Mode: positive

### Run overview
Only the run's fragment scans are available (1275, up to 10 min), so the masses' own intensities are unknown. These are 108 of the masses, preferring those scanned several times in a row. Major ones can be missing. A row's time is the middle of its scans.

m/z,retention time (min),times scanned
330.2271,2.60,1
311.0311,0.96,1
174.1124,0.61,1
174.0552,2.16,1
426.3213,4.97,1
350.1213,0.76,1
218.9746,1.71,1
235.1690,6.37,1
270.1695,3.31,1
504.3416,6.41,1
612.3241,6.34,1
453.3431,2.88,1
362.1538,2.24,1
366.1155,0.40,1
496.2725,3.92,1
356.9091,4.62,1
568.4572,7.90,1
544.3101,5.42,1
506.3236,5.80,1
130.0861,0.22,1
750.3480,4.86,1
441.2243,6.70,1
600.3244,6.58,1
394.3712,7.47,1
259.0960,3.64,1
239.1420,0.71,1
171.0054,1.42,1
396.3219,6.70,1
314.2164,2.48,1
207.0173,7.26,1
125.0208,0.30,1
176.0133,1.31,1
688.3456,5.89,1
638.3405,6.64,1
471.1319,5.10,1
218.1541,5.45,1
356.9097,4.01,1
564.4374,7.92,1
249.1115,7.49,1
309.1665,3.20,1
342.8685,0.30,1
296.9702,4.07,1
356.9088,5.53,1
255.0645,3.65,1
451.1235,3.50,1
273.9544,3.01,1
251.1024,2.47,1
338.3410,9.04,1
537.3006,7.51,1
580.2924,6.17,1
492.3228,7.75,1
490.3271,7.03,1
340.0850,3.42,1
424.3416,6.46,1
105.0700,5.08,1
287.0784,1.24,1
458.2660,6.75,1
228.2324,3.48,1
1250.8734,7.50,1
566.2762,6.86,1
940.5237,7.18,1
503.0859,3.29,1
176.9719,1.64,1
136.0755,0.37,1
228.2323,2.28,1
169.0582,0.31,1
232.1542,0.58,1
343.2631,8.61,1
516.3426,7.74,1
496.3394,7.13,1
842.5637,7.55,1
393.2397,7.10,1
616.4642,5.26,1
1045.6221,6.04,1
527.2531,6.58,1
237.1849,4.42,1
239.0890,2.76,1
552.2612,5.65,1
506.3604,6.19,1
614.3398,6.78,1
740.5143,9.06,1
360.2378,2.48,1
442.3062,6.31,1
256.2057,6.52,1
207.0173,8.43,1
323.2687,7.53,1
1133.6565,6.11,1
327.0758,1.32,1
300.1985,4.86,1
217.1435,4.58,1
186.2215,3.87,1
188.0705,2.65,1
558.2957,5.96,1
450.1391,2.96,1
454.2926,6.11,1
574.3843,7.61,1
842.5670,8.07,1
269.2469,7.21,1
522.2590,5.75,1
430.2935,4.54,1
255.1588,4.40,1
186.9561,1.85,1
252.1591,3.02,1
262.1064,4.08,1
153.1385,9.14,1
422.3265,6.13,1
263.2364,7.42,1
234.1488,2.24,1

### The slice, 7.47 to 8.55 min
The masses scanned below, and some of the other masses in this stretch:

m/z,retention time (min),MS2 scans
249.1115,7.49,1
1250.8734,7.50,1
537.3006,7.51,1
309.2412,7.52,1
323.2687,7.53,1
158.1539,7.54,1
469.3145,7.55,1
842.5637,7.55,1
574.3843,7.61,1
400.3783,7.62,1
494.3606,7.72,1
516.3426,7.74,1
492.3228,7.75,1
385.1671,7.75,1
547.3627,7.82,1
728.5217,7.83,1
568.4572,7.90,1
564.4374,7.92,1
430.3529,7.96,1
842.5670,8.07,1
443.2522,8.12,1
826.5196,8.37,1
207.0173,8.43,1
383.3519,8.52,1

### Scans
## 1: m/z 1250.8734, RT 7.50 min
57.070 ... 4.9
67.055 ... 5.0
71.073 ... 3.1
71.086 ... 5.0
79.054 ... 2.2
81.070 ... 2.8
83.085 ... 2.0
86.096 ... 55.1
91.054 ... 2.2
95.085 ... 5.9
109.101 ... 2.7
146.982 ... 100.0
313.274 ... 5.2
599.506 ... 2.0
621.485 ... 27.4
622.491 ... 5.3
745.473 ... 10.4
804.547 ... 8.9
Fragments with one fitting formula: 95.085 C7H11+, 86.096 C5H12N+, 71.086 C5H11+, 67.055 C5H7+.

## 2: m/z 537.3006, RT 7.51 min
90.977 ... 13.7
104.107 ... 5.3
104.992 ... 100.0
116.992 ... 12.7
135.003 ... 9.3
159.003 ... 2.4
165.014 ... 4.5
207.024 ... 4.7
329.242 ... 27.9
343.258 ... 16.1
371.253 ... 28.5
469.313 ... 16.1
Candidate ion formulas, none certain: C26H50O7PS+ 0.88. The first would be C26H49O7PS as [M+H]+.

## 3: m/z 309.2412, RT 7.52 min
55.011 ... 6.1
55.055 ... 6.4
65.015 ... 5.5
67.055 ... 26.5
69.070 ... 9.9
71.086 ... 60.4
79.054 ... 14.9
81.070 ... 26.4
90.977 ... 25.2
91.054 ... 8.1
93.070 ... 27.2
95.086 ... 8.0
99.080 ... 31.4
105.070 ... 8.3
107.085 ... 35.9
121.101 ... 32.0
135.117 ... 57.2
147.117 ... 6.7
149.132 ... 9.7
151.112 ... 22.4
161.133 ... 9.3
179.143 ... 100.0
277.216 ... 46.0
A weak lead: FA 18:3;O methyl ester, C19H32O3, [M+H]+. Confidence 0.63.
Peak assignments:
55.055: C4H7+
67.055: C5H7+
69.070: C5H9+
71.086: C5H11+
79.054: C6H7+
81.070: C6H9+
91.054: C7H7+
93.070: C7H9+
95.086: C7H11+
99.080: C6H11O+
105.070: C8H9+
107.085: C8H11+
121.101: C9H13+
135.117: C10H15+
147.117: C11H15+
149.132: C11H17+
151.112: C10H15O+
161.133: C12H17+
179.143: C12H19O+
277.216: C18H29O2+ loss of CH4O

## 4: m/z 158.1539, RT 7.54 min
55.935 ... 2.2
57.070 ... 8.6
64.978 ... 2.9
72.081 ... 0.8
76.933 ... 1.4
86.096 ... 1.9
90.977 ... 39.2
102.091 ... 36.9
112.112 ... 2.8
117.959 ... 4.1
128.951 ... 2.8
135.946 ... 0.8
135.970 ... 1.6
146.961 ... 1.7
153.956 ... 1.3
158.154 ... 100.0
Likely formula C9H19NO ([M+H]+, ion C9H20NO+). Confidence 0.89.
Peak assignments:
57.070: C4H9+
86.096: C5H12N+ loss of C4H8O
102.091: C5H12NO+ loss of C4H8
112.112: C7H14N+ loss of C2H6O
158.154: C9H20NO+ precursor

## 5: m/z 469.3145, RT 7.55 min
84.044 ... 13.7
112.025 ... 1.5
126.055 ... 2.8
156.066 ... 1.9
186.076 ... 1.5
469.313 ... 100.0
Ion formula probably C24H46NaO7+. This ion alone may not settle the call.

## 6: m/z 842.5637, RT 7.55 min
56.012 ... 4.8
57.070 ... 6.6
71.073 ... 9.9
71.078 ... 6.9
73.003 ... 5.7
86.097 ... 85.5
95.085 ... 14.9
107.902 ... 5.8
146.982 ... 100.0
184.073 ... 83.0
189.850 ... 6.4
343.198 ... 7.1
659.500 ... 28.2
Likely formula C47H82NO8P ([M+Na]+, ion C47H82NNaO8P+). Confidence 0.83. Class: Glycerophospholipids.
Peak assignments:
57.070: C4H9+
86.097: C5H12N+
95.085: C7H11+
146.982: C2H5NaO4P+

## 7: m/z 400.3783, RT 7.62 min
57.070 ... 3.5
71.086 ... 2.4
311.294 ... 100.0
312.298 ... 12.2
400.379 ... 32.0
Likely formula C24H50NO3 ([M]+, ion C24H50NO3+). Confidence 0.83.
Ranked candidates for C24H50NO3 [M]+:
2-hydroxyethyl-dimethyl-(2-octadecanoyloxyethyl)azanium, CCCCCCCCCCCCCCCCCC(=O)OCC[N+](C)(C)CCO, p=49%
not listed, p=51%
Peak assignments:
311.294: C20H39O2+ loss of C4H11NO
400.379: C24H50NO3+ precursor

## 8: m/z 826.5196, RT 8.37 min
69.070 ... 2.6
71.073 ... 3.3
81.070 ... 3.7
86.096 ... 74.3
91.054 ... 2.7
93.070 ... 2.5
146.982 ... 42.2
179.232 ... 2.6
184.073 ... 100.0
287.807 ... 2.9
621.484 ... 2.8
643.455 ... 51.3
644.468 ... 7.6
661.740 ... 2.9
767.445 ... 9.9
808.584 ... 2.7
Composition C42H78NNaO11P+; not identified further. Confidence 0.93. Class: Glycerophospholipids.
Peak assignments:
86.096: C5H12N+
146.982: C2H5NaO4P+
767.445: C39H69NaO11P+ loss of C3H9N

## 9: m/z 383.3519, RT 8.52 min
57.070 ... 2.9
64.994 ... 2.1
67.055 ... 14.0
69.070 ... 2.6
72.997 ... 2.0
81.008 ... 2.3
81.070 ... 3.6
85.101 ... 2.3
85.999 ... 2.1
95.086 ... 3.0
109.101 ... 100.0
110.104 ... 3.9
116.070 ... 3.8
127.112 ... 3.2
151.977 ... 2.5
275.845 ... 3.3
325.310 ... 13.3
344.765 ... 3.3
Composition C24H47O3+; not identified further. Confidence 1.00. Class: Fatty Acyls.
Peak assignments:
67.055: C5H7+
109.101: C8H13+
325.310: C21H41O2+ loss of C3H6O

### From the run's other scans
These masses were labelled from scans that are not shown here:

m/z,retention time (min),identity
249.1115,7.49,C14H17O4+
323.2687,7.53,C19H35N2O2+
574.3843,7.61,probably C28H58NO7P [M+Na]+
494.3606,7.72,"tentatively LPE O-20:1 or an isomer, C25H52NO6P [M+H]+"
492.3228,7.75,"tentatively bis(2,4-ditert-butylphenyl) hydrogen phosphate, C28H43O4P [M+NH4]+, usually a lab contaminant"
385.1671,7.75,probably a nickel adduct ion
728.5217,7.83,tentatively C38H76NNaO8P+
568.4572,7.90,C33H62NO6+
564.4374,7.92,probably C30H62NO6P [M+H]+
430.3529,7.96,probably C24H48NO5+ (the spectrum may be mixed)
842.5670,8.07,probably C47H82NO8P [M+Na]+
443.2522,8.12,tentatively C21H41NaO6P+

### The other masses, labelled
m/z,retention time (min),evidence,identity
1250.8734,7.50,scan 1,unknown
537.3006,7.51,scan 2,unknown
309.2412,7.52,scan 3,"tentatively FA 18:3;O methyl ester, C19H32O3 [M+H]+"
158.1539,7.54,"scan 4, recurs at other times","probably C9H19NO [M+H]+ (perhaps background, or a peak's tail)"
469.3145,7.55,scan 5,tentatively C24H46NaO7+
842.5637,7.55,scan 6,probably C47H82NO8P [M+Na]+
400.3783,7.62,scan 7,probably C24H50NO3 [M]+
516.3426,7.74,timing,probably [M+Na]+ of the molecule that gives 494.3606 (tentatively LPE O-20:1 or an isomer)
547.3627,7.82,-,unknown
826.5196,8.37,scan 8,C42H78NNaO11P+
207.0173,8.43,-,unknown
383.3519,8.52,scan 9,C24H47O3+

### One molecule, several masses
- At 7.72 min, 2 masses probably come from one molecule, tentatively LPE O-20:1 or an isomer (C25H52NO6P): 494.3606 [M+H]+ and 516.3426 [M+Na]+.